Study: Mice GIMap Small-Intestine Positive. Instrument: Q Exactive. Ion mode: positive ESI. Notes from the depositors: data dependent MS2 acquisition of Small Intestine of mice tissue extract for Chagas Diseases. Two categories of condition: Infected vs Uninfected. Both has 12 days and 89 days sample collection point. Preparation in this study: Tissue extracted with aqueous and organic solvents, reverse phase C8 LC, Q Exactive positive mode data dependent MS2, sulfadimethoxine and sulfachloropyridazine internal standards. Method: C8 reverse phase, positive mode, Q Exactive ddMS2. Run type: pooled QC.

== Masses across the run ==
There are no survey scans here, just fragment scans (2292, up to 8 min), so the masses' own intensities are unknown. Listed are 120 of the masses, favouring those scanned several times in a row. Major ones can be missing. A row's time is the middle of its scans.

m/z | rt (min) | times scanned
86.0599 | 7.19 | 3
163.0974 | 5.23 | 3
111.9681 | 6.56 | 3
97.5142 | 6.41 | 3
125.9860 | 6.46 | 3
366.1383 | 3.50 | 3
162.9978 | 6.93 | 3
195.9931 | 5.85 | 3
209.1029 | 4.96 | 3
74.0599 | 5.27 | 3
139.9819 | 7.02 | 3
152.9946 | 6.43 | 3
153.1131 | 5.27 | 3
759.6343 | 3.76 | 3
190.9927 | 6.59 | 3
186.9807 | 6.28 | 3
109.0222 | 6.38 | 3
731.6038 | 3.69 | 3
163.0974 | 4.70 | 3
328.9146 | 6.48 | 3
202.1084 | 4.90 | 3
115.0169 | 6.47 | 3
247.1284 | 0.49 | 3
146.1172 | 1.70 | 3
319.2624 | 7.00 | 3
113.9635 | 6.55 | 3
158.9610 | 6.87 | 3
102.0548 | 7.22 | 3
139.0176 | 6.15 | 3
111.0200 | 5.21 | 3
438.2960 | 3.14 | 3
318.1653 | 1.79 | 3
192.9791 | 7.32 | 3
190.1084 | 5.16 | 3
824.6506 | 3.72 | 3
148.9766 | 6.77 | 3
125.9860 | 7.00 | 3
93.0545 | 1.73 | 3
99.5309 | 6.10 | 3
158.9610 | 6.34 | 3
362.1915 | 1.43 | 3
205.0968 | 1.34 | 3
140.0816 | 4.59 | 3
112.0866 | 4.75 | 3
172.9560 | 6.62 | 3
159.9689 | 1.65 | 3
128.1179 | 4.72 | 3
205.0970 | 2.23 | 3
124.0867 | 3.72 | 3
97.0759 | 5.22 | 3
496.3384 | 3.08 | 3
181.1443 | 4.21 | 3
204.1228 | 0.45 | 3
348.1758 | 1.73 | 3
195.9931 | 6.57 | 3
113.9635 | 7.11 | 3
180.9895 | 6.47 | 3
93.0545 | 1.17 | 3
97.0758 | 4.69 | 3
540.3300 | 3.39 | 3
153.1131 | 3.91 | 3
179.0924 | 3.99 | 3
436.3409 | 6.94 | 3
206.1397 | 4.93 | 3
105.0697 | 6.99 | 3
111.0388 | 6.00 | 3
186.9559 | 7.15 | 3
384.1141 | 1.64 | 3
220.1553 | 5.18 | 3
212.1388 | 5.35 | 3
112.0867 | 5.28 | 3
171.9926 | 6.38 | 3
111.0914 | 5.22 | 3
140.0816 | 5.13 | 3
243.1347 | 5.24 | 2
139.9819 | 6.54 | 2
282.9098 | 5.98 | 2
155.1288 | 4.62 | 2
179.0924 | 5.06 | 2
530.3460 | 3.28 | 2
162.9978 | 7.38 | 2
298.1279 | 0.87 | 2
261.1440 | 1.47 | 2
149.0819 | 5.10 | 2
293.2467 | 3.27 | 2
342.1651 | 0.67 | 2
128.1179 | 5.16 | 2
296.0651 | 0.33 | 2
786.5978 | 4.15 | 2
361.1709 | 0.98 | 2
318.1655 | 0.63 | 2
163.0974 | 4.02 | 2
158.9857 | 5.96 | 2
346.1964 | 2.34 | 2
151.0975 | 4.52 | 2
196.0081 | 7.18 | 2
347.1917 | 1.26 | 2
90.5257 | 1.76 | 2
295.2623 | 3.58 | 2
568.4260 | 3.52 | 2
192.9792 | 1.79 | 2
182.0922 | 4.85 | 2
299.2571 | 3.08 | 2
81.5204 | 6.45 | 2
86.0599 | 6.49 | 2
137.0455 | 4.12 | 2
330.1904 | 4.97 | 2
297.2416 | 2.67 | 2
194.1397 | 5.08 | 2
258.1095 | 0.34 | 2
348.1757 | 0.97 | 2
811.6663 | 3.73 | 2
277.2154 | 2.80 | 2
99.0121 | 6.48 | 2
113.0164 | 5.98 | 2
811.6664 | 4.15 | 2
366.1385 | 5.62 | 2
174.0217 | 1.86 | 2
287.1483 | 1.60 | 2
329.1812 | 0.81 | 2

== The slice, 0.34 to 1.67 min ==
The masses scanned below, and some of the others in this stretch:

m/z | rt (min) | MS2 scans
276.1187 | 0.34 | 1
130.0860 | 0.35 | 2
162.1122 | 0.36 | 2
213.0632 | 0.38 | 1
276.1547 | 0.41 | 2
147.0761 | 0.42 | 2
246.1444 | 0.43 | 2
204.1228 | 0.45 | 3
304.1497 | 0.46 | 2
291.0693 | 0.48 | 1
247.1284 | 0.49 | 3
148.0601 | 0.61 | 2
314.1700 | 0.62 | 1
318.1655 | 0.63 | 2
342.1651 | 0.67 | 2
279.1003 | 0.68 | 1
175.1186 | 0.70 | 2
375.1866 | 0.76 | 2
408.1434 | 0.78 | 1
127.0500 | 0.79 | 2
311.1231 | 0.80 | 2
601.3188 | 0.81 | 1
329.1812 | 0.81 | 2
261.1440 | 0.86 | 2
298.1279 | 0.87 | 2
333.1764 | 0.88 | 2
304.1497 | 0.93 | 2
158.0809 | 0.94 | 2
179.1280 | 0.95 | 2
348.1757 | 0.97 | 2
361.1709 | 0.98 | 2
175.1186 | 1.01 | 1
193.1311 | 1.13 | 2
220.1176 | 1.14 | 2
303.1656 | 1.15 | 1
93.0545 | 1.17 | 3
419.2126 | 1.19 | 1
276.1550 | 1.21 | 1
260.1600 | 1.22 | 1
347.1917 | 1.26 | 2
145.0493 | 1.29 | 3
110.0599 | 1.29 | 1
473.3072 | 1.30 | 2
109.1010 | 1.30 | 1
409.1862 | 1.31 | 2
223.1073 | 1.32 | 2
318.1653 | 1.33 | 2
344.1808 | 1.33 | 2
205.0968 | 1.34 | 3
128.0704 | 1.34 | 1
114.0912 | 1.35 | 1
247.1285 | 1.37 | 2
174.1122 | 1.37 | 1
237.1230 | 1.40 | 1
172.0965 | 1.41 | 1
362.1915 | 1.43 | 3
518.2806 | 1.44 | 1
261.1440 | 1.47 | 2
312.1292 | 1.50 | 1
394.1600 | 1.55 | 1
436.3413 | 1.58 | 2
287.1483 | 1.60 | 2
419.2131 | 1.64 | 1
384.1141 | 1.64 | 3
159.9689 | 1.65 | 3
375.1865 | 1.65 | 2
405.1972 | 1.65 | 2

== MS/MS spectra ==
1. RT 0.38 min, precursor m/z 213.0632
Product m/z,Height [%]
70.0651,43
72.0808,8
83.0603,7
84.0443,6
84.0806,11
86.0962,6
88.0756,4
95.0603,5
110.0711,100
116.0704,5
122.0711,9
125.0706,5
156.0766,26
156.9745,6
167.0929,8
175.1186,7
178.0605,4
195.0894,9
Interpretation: Tentative composition C7H14KN2O3+. This ion alone may not settle the call.

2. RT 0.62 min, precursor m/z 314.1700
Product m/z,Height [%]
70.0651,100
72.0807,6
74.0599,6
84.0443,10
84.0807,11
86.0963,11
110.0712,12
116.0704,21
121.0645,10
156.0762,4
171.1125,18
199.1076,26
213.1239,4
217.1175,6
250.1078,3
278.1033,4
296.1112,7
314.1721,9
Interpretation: [M+H]+ of C14H23N3O5; probably Thr-Pro-Pro, CC(O)C(N)C(=O)N1CCCC1C(=O)N1CCCC1C(=O)O or a near isomer. (p = 0.74). Class: Polypeptides.
Annotated peaks:
70.0651 C4H8N+
72.0807 C4H10N+
74.0599 C3H8NO+
84.0443 C4H6NO+
84.0807 C5H10N+
86.0963 C5H12N+
110.0712 C5H8N3+
116.0704 C5H10NO2+
121.0645 C8H9O+
171.1125 C8H15N2O2+
199.1076 C9H15N2O3+
217.1175 C9H17N2O4+ (C5H7NO lost)
314.1721 precursor

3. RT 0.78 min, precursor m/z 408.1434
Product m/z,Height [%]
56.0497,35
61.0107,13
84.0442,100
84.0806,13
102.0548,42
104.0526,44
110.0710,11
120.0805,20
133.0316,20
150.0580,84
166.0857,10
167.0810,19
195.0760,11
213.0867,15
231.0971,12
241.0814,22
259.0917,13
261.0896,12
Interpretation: [M+H]+ of C15H25N3O8S; a weak lead is Glu-Glu-Met, CSCCC(NC(=O)C(CCC(=O)O)NC(=O)C(N)CCC(=O)O)C(=O)O or something close to it. (p = 0.51).
Annotated peaks:
56.0497 C3H6N+
61.0107 C2H5S+
84.0442 C4H6NO+
84.0806 C5H10N+
102.0548 C4H8NO2+
104.0526 C4H10NS+
110.0710 C5H8N3+
120.0805 C8H10N+
133.0316 C5H9O2S+
150.0580 C5H12NO2S+
166.0857 C9H12NO2+
167.0810 C8H11N2O2+
195.0760 C9H11N2O3+
213.0867 C9H13N2O4+
231.0971 C9H15N2O5+
241.0814 C10H13N2O5+
259.0917 C10H15N2O6+
261.0896 C10H17N2O4S+

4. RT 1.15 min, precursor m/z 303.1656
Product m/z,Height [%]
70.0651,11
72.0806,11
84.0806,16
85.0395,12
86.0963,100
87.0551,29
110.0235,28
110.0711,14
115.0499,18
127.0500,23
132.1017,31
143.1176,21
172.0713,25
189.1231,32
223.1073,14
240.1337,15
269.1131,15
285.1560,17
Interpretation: C12H23N4O5+; most likely C12H22N4O5 as [M+H]+. No structure assigned. (p = 0.98).
Structure candidates for C12H22N4O5 [M+H]+, most likely first:
Asn-Gly-Ile, CCC(C)C(NC(=O)CNC(=O)C(N)CC(N)=O)C(=O)O 11%
Asn-Gly-Leu, CC(C)CC(NC(=O)CNC(=O)C(N)CC(N)=O)C(=O)O 6%
not listed 83%
Annotated peaks:
70.0651 C4H8N+
72.0806 C4H10N+
84.0806 C5H10N+
85.0395 C3H5N2O+
86.0963 C5H12N+
87.0551 C3H7N2O+
110.0235 C5H4NO2+
110.0711 C5H8N3+
115.0499 C4H7N2O2+
127.0500 C5H7N2O2+
132.1017 C6H14NO2+
143.1176 C7H15N2O+
172.0713 C6H10N3O3+
189.1231 C8H17N2O3+
223.1073 C11H15N2O3+
240.1337 C11H18N3O3+ (CH5NO2 lost)
285.1560 C12H21N4O4+ (H2O lost)

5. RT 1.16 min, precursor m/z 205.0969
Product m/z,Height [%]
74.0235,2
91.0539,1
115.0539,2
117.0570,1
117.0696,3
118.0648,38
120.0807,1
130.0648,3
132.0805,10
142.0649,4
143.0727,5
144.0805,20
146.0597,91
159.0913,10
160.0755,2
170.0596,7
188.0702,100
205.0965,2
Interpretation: C11H12N2O2, seen as [M+H]+. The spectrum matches Tryptophan, NC(Cc1c[nH]c2ccccc12)C(=O)O (MSI level 2). Compound class: Organoheterocyclic compounds > Indoles and derivatives.
Annotated peaks:
74.0235 C2H4NO2+
91.0539 C7H7+
115.0539 C9H7+ (C2H6N2O2 lost)
117.0696 C9H9+ (C2H4N2O2 lost)
118.0648 C8H8N+ (piece *c1c[nH]c2ccccc12)
130.0648 C9H8N+ indolylmethyl (quinolinium)
132.0805 C9H10N+ (piece *Cc1c[nH]c2ccccc12)
142.0649 C10H8N+ (CH5NO2 lost)
144.0805 C10H10N+ (CH3NO2 lost)
146.0597 C9H8NO+ (C2H5NO lost)
159.0913 C10H11N2+ tryptophan immonium
160.0755 C10H10NO+ (CH3NO lost)
170.0596 C11H8NO+ (H2O + NH3 lost)
188.0702 C11H10NO2+ (NH3 lost)
205.0965 precursor

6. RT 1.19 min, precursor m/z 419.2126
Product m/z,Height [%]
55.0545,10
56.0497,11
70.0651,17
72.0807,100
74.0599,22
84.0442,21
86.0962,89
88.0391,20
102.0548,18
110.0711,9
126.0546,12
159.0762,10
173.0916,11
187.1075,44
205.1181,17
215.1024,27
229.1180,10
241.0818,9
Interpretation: C17H31N4O8+; most likely C17H30N4O8 as [M+H]+. No structure assigned. (p = 0.94).
Annotated peaks:
55.0545 C4H7+
56.0497 C3H6N+
70.0651 C4H8N+
72.0807 C4H10N+
74.0599 C3H8NO+
84.0442 C4H6NO+
86.0962 C5H12N+
88.0391 C3H6NO2+
102.0548 C4H8NO2+
110.0711 C5H8N3+
126.0546 C6H8NO2+
159.0762 C6H11N2O3+
173.0916 C7H13N2O3+
187.1075 C8H15N2O3+
205.1181 C8H17N2O4+
215.1024 C9H15N2O4+
229.1180 C10H17N2O4+
241.0818 C10H13N2O5+

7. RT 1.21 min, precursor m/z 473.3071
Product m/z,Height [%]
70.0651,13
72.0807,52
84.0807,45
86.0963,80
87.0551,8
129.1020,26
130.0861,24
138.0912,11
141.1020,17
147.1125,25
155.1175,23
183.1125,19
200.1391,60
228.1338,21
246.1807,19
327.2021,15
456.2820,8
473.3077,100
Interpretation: C21H41N6O6+; most likely C21H40N6O6 as [M+H]+. No structure assigned. (p = 1.00). Class: Polypeptides.
Structure candidates for C21H40N6O6 [M+H]+, most likely first:
CC(C)CC(NC(=O)C(N)CC(N)=O)C(=O)NC(C(=O)NC(CCCCN)C(=O)O)C(C)C (in silico) 17%
CCC(C)C(NC(=O)C(N)CC(N)=O)C(=O)NC(C(=O)NC(CCCCN)C(=O)O)C(C)C (in silico) 5%
not listed 78%
Annotated peaks:
70.0651 C4H8N+
72.0807 C4H10N+
84.0807 C5H10N+
86.0963 C5H12N+
87.0551 C3H7N2O+
129.1020 C6H13N2O+
130.0861 C6H12NO2+
138.0912 C8H12NO+
141.1020 C7H13N2O+
147.1125 C6H15N2O2+
155.1175 C8H15N2O+
183.1125 C9H15N2O2+
200.1391 C9H18N3O2+
228.1338 C10H18N3O3+
246.1807 C11H24N3O3+
327.2021 C15H27N4O4+
456.2820 C21H38N5O6+ (NH3 lost)
473.3077 precursor

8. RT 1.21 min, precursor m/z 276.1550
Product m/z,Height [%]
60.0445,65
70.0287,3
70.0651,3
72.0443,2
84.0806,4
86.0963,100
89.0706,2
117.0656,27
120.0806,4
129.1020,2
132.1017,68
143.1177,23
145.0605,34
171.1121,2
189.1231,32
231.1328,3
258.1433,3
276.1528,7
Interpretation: C11H22N3O5+; most likely C11H21N3O5 as [M+H]+. No structure assigned. (p = 1.00). Class: Carboxylic acids and derivatives.
Structure candidates for C11H21N3O5 [M+H]+, most likely first:
Ser-Gly-Leu, CC(C)CC(NC(=O)CNC(=O)C(N)CO)C(=O)O 45%
Ser-Gly-Ile, CCC(C)C(NC(=O)CNC(=O)C(N)CO)C(=O)O 5%
not listed 50%
Annotated peaks:
60.0445 C2H6NO+
84.0806 C5H10N+
86.0963 C5H12N+
117.0656 C4H9N2O2+
132.1017 C6H14NO2+
143.1177 C7H15N2O+
145.0605 C5H9N2O3+
189.1231 C8H17N2O3+ (C3H5NO2 lost)
276.1528 precursor

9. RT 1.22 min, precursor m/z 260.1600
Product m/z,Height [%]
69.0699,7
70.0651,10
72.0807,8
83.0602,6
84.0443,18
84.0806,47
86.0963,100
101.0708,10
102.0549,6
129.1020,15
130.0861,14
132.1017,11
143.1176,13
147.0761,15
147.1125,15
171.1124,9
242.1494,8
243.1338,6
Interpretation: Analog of Leu-Glu (CC(C)CC(N)C(=O)NC(CCC(=O)O)C(=O)O); mass difference -0.9840, +HN -O. Formula C11H21N3O4, [M+H]+. Treat the relationship as a lead only.
Annotated peaks:
69.0699 C5H9+
70.0651 C4H8N+
72.0807 C4H10N+
83.0602 C4H7N2+
84.0443 C4H6NO+
84.0806 C5H10N+
86.0963 C5H12N+
101.0708 C4H9N2O+
102.0549 C4H8NO2+
129.1020 C6H13N2O+
130.0861 C6H12NO2+
143.1176 C7H15N2O+
147.0761 C5H11N2O3+
147.1125 C6H15N2O2+
171.1124 C8H15N2O2+ (C3H7NO2 lost)
242.1494 C11H20N3O3+ (H2O lost)
243.1338 C11H19N2O4+ (NH3 lost)

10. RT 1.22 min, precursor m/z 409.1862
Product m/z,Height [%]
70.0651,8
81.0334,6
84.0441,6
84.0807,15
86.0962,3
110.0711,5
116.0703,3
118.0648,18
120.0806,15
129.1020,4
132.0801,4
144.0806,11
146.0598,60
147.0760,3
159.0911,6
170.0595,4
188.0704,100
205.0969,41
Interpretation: Elutes with scan 5, and the two masses fit one molecule, C11H12N2O2, as [M+H]+ there and [2M+H]+ here. That would make the ion C22H25N4O4+.
Annotated peaks:
70.0651 C4H8N+
81.0334 C5H5O+
84.0441 C4H6NO+
84.0807 C5H10N+
110.0711 C5H8N3+
118.0648 C8H8N+
120.0806 C8H10N+
132.0801 C9H10N+
144.0806 C10H10N+
146.0598 C9H8NO+
159.0911 C10H11N2+
170.0595 C11H8NO+
188.0704 C11H10NO2+
205.0969 C11H13N2O2+

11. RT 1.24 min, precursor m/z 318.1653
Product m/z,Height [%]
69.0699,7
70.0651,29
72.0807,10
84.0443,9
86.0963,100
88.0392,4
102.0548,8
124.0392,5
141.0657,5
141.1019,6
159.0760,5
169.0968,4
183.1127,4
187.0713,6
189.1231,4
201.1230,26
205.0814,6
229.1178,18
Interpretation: C13H24N3O6+; most likely C13H23N3O6 as [M+H]+. No structure assigned. (p = 0.99).
Annotated peaks:
69.0699 C5H9+
70.0651 C4H8N+
72.0807 C4H10N+
84.0443 C4H6NO+
86.0963 C5H12N+
88.0392 C3H6NO2+
102.0548 C4H8NO2+
124.0392 C6H6NO2+
141.0657 C6H9N2O2+
141.1019 C7H13N2O+
159.0760 C6H11N2O3+
169.0968 C8H13N2O2+
183.1127 C9H15N2O2+
187.0713 C7H11N2O4+
189.1231 C8H17N2O3+
201.1230 C9H17N2O3+
205.0814 C7H13N2O5+
229.1178 C10H17N2O4+ (C3H7NO2 lost)

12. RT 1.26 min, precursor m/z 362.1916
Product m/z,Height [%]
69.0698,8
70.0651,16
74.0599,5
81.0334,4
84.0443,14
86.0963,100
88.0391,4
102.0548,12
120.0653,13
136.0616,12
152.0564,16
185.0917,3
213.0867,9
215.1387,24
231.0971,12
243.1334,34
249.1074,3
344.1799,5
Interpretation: C15H28N3O7+; most likely C15H27N3O7 as [M+H]+. No structure assigned. (p = 1.00). Class: Polypeptides.
Structure candidates for C15H27N3O7 [M+H]+, most likely first:
Ile-Glu-Thr, CCC(C)C(N)C(=O)NC(CCC(=O)O)C(=O)NC(C(=O)O)C(C)O 42%
Leu-Glu-Thr, CC(C)CC(N)C(=O)NC(CCC(=O)O)C(=O)NC(C(=O)O)C(C)O 7%
not listed 51%
Annotated peaks:
69.0698 C5H9+
70.0651 C4H8N+
74.0599 C3H8NO+
84.0443 C4H6NO+
86.0963 C5H12N+
88.0391 C3H6NO2+
102.0548 C4H8NO2+
120.0653 C4H10NO3+
213.0867 C9H13N2O4+
215.1387 C10H19N2O3+
231.0971 C9H15N2O5+
243.1334 C11H19N2O4+
344.1799 C15H26N3O6+ (H2O lost)

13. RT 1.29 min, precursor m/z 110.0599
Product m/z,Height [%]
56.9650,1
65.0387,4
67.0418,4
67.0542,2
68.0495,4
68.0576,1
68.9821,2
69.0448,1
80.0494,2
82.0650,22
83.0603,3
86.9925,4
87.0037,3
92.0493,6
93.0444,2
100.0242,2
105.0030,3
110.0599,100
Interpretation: Composition C6H8NO+; not identified further. (p = 1.00).
Annotated peaks:
65.0387 C5H5+ (CH3NO lost)
67.0542 C5H7+ (HNCO lost)
68.0495 C4H6N+ (C2H2O lost)
80.0494 C5H6N+ (CH2O lost)
82.0650 C5H8N+ (CO lost)
92.0493 C6H6N+ (H2O lost)
110.0599 precursor

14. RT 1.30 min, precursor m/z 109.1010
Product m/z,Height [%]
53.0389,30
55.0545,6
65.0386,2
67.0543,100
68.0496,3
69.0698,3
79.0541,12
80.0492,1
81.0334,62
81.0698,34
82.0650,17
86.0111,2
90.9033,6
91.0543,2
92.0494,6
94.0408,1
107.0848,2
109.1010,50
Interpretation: Composition C8H13+; not identified further. (p = 1.00).
Annotated peaks:
53.0389 C4H5+ (C4H8 lost)
55.0545 C4H7+ (C4H6 lost)
67.0543 C5H7+ (C3H6 lost)
79.0541 C6H7+ (C2H6 lost)
81.0698 C6H9+ (C2H4 lost)
109.1010 precursor

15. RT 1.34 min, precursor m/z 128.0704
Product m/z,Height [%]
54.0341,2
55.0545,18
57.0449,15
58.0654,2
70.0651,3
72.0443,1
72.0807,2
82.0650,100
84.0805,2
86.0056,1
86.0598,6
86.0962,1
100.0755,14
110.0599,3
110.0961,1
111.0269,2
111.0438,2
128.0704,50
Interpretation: Composition C6H10NO2+; not identified further. (p = 1.00). Class: Carboxylic acids and derivatives.
Annotated peaks:
55.0545 C4H7+ (C2H3NO2 lost)
82.0650 C5H8N+ (CH2O2 lost)
86.0598 C4H8NO+ (C2H2O lost)
100.0755 C5H10NO+ (CO lost)
128.0704 precursor

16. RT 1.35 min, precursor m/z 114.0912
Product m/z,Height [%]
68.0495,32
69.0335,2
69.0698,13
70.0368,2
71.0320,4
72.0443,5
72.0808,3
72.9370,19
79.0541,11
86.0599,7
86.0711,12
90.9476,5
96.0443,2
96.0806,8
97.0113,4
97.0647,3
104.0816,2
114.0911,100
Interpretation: Composition C6H12NO+; not identified further. Possibly formed in the source. (p = 1.00).
Annotated peaks:
68.0495 C4H6N+ (C2H6O lost)
69.0335 C4H5O+ (C2H7N lost)
69.0698 C5H9+ (CH3NO lost)
72.0443 C3H6NO+ (C3H6 lost)
72.0808 C4H10N+ (C2H2O lost)
79.0541 C6H7+ (H2O + NH3 lost)
86.0599 C4H8NO+ (C2H4 lost)
96.0806 C6H10N+ (H2O lost)
97.0647 C6H9O+ (NH3 lost)
114.0911 precursor

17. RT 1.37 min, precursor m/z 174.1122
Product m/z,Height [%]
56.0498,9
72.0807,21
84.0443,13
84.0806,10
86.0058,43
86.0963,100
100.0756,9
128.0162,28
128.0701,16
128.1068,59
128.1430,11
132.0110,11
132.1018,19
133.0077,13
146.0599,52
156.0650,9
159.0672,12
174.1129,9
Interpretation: C8H16NO3+; most likely C8H15NO3 as [M+H]+. No structure assigned. (p = 0.95). Class: Carboxylic acids and derivatives.
Structure candidates for C8H15NO3 [M+H]+, most likely first:
N-acetyl-l-leucine, CC(=O)NC(CC(C)C)C(=O)O 47%
N-Acetyl-allo-isoleucine, CCC(C)C(NC(C)=O)C(=O)O 7%
N-acetyl-d-norleucine, CCCCC(NC(C)=O)C(=O)O 4%
not listed 42%
Annotated peaks:
56.0498 C3H6N+
72.0807 C4H10N+
84.0443 C4H6NO+ (C4H10O2 lost)
84.0806 C5H10N+ (C3H6O3 lost)
86.0963 C5H12N+ (C3H4O3 lost)
100.0756 C5H10NO+ (C3H6O2 lost)
128.0701 C6H10NO2+ (C2H6O lost)
128.1068 C7H14NO+ (CH2O2 lost)
132.1018 C6H14NO2+ (C2H2O lost)
174.1129 precursor

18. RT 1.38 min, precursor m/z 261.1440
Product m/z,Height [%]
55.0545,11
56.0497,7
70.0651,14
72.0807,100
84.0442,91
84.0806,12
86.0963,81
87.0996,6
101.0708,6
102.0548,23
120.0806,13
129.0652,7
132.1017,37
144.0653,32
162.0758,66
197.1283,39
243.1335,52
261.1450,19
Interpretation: C11H21N2O5+; most likely C11H20N2O5 as [M+H]+. No structure assigned. (p = 0.99). Class: Carboxylic acids and derivatives.
Structure candidates for C11H20N2O5 [M+H]+, most likely first:
glutamylisoleucine, CCC(C)C(NC(=O)C(N)CCC(=O)O)C(=O)O 10%
Glu-Leu, CC(C)CC(NC(=O)C(N)CCC(=O)O)C(=O)O 7%
not listed 83%
Annotated peaks:
55.0545 C4H7+
56.0497 C3H6N+
70.0651 C4H8N+
72.0807 C4H10N+
84.0442 C4H6NO+
84.0806 C5H10N+
86.0963 C5H12N+
101.0708 C4H9N2O+
102.0548 C4H8NO2+
120.0806 C8H10N+
129.0652 C5H9N2O2+
132.1017 C6H14NO2+
144.0653 C6H10NO3+
162.0758 C6H12NO4+ (C5H9NO lost)
197.1283 C10H17N2O2+ (CH2O2 + H2O lost)
243.1335 C11H19N2O4+ (H2O lost)
261.1450 precursor

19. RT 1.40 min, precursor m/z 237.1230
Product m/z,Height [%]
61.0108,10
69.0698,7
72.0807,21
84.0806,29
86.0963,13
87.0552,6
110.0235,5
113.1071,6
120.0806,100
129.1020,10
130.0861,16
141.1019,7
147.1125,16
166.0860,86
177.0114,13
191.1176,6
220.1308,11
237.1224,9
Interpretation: C12H17N2O3+; most likely C12H16N2O3 as [M+H]+. No structure assigned. (p = 0.95). Class: Carboxylic acids and derivatives.
Structure candidates for C12H16N2O3 [M+H]+, most likely first:
Ala-phe, CC(N)C(=O)NC(Cc1ccccc1)C(=O)O 26%
beta-Ala-Phe, NCCC(=O)NC(Cc1ccccc1)C(=O)O 5%
2-[[2-(methylamino)acetyl]amino]-3-phenylpropanoic acid, CNCC(=O)NC(Cc1ccccc1)C(=O)O (in silico) 3%
not listed 66%
Annotated peaks:
69.0698 C5H9+
72.0807 C4H10N+
84.0806 C5H10N+
86.0963 C5H12N+
87.0552 C3H7N2O+
110.0235 C5H4NO2+
113.1071 C6H13N2+
120.0806 C8H10N+
129.1020 C6H13N2O+
130.0861 C6H12NO2+
141.1019 C7H13N2O+ (C5H4O2 lost)
166.0860 C9H12NO2+ (C3H5NO lost)
191.1176 C11H15N2O+ (CH2O2 lost)
237.1224 precursor

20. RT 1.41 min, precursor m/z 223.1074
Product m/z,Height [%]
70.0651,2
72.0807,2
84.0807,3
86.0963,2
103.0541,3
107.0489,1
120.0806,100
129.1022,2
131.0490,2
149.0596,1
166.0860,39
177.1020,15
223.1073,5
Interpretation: Putatively Glycyl-L-phenylalanine (C11H14N2O3, [M+H]+): NCC(=O)NC(Cc1ccccc1)C(=O)O. Class: Organic acids and derivatives > Carboxylic acids and derivatives.
Annotated peaks:
103.0541 C8H7+
120.0806 C8H10N+ phenylalanine immonium
131.0490 C9H7O+ (C2H8N2O2 lost)
149.0596 C9H9O2+ (piece *C(Cc1ccccc1)C(=O)O)
166.0860 C9H12NO2+ (piece *NC(Cc1ccccc1)C(=O)O)
177.1020 C10H13N2O+ (CH2O2 lost)
223.1073 precursor

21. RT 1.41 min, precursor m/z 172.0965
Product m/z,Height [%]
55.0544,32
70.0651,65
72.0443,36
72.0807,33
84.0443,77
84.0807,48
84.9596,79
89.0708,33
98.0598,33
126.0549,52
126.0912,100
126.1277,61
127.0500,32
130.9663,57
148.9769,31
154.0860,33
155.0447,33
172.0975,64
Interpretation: C8H14NO3+; most likely C8H13NO3 as [M+H]+. No structure assigned. (p = 0.90).
Structure candidates for C8H15NO4 [M+H-H2O]+, most likely first:
1,7.alpha.-Diepialexine, OCC1C(O)C(O)C2C(O)CCN12 10%
not listed 90%
Annotated peaks:
55.0544 C4H7+
70.0651 C4H8N+
72.0443 C3H6NO+
72.0807 C4H10N+
84.0443 C4H6NO+ (C4H8O2 lost)
84.0807 C5H10N+ (C3H4O3 lost)
98.0598 C5H8NO+ (C3H6O2 lost)
126.0549 C6H8NO2+ (C2H6O lost)
126.0912 C7H12NO+ (CH2O2 lost)
154.0860 C8H12NO2+ (H2O lost)
172.0975 precursor

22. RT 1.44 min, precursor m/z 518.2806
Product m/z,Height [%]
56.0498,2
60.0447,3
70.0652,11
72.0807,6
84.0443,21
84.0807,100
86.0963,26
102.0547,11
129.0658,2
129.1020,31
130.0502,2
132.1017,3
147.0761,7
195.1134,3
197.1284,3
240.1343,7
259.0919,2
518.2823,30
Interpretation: Composition C22H40N5O9+; not identified further. (p = 0.99). Class: Polypeptides.
Annotated peaks:
70.0652 C4H8N+
72.0807 C4H10N+
84.0443 C4H6NO+
84.0807 C5H10N+
86.0963 C5H12N+
102.0547 C4H8NO2+
129.1020 C6H13N2O+
147.0761 C5H11N2O3+
240.1343 C11H18N3O3+
518.2823 precursor

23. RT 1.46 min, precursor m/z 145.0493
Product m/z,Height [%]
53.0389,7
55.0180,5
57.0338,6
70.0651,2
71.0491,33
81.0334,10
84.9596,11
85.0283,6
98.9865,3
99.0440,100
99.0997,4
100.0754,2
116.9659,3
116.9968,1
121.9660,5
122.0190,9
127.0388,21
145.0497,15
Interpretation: Composition C6H9O4+; not identified further. (p = 1.00).
Annotated peaks:
53.0389 C4H5+ (C2H4O4 lost)
55.0180 C3H3O+ (C3H6O3 lost)
57.0338 C3H5O+ (C3H4O3 lost)
71.0491 C4H7O+ (C2H2O3 lost)
81.0334 C5H5O+ (CH2O2 + H2O lost)
85.0283 C4H5O2+ (C2H4O2 lost)
99.0440 C5H7O2+ (CH2O2 lost)
127.0388 C6H7O3+ (H2O lost)
145.0497 precursor

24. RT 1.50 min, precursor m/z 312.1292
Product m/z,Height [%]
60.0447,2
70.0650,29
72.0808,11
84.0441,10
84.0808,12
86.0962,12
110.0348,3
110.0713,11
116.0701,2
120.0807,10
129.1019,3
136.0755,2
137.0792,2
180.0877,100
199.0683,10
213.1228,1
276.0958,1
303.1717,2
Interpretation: [M+H]+ of C12H17N5O5; probably N2,N2-Dimethylguanosine, CN(C)c1nc2c(ncn2C2OC(CO)C(O)C2O)c(=O)[nH]1 or a near isomer. (p = 0.71). Class: Purine nucleosides.
Structure candidates for C12H17N5O5 [M+H]+, most likely first:
N2,N2-Dimethylguanosine, CN(C)c1nc2c(ncn2C2OC(CO)C(O)C2O)c(=O)[nH]1 36%
not listed 64%
Annotated peaks:
70.0650 C4H8N+
72.0808 C4H10N+
84.0441 C4H6NO+
84.0808 C5H10N+
86.0962 C5H12N+
110.0713 C5H8N3+
120.0807 C8H10N+
180.0877 C7H10N5O+

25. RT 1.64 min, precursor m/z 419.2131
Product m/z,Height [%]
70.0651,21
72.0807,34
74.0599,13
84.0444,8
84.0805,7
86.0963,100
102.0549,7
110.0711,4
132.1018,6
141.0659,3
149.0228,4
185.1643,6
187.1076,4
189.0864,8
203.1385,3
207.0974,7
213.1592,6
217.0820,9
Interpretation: C17H31N4O8+; most likely C17H30N4O8 as [M+H]+. No structure assigned. (p = 0.89).
Annotated peaks:
70.0651 C4H8N+
72.0807 C4H10N+
74.0599 C3H8NO+
84.0444 C4H6NO+
84.0805 C5H10N+
86.0963 C5H12N+
102.0549 C4H8NO2+
132.1018 C6H14NO2+
185.1643 C10H21N2O+
189.0864 C7H13N2O4+
207.0974 C7H15N2O5+
213.1592 C11H21N2O2+
217.0820 C8H13N2O5+

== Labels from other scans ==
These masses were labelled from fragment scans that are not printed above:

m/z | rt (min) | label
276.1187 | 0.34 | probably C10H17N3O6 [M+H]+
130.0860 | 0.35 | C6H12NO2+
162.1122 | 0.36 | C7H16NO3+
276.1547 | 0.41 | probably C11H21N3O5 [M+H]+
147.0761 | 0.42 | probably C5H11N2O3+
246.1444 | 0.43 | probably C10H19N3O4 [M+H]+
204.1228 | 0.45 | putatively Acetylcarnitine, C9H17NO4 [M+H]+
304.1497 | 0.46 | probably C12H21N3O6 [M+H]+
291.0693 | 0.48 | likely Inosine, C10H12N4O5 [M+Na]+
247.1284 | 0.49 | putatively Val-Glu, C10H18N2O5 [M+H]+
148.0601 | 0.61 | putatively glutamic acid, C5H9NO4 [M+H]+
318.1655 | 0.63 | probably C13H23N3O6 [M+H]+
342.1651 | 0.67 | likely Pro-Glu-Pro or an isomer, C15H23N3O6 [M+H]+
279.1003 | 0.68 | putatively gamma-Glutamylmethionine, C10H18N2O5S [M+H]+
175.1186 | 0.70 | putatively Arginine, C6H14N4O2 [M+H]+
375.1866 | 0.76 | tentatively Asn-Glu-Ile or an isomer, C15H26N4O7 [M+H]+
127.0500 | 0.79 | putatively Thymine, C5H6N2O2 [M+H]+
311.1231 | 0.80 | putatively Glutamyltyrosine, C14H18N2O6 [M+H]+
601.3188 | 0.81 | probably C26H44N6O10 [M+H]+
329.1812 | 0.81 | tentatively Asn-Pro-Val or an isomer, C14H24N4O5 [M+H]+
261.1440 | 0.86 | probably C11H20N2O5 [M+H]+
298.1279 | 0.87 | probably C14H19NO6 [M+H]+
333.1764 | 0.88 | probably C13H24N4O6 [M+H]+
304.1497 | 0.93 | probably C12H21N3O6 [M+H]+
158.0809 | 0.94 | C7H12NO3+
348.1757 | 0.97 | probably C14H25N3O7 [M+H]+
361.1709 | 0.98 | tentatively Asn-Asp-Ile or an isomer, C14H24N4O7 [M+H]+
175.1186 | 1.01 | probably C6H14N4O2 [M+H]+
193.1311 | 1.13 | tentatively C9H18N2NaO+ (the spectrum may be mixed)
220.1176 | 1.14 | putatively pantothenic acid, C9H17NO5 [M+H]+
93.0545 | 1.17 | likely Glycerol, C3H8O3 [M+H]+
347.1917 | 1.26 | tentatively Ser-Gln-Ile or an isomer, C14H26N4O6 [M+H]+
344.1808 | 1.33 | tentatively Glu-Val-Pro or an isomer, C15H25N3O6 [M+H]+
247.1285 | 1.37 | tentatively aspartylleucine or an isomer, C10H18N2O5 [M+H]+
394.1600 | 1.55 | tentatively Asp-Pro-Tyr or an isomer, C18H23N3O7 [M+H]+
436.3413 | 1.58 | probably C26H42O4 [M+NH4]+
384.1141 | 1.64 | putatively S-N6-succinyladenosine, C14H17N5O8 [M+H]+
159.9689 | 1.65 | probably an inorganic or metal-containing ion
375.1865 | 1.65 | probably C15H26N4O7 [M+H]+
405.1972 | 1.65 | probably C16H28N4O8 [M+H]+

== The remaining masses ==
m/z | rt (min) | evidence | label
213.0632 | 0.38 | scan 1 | tentatively C7H14KN2O3+
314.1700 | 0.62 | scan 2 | likely Thr-Pro-Pro or an isomer, C14H23N3O5 [M+H]+
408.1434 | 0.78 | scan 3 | tentatively Glu-Glu-Met or an isomer, C15H25N3O8S [M+H]+
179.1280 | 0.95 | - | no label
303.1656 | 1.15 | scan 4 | probably C12H22N4O5 [M+H]+
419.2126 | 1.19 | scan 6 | probably C17H30N4O8 [M+H]+
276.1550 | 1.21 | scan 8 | probably C11H21N3O5 [M+H]+
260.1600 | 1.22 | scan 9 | probably C11H21N3O4 [M+H]+
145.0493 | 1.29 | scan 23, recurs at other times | C6H9O4+ (perhaps background, or a peak's tail)
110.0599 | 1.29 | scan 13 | C6H8NO+
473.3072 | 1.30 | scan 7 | probably C21H40N6O6 [M+H]+
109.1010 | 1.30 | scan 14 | C8H13+
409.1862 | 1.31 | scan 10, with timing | probably [2M+H]+ of the molecule that gives 205.0968 (putatively Tryptophan)
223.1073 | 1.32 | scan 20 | putatively Glycyl-L-phenylalanine, C11H14N2O3 [M+H]+
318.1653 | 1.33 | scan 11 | probably C13H23N3O6 [M+H]+
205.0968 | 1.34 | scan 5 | putatively Tryptophan, C11H12N2O2 [M+H]+
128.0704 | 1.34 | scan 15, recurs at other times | C6H10NO2+ (perhaps background, or a peak's tail)
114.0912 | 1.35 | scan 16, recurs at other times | C6H12NO+ (perhaps background, or a peak's tail)
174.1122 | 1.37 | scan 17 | probably C8H15NO3 [M+H]+
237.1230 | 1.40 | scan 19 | probably C12H16N2O3 [M+H]+
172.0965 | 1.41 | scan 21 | probably C8H13NO3 [M+H]+
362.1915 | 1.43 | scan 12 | probably C15H27N3O7 [M+H]+
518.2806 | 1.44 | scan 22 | C22H40N5O9+
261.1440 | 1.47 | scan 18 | probably C11H20N2O5 [M+H]+
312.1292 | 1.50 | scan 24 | likely N2,N2-Dimethylguanosine or an isomer, C12H17N5O5 [M+H]+
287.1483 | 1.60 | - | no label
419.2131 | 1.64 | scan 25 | probably C17H30N4O8 [M+H]+

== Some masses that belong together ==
- At 1.34 min, 2 masses probably come from one molecule, putatively Tryptophan (C11H12N2O2): 205.0968 [M+H]+ and 409.1862 [2M+H]+.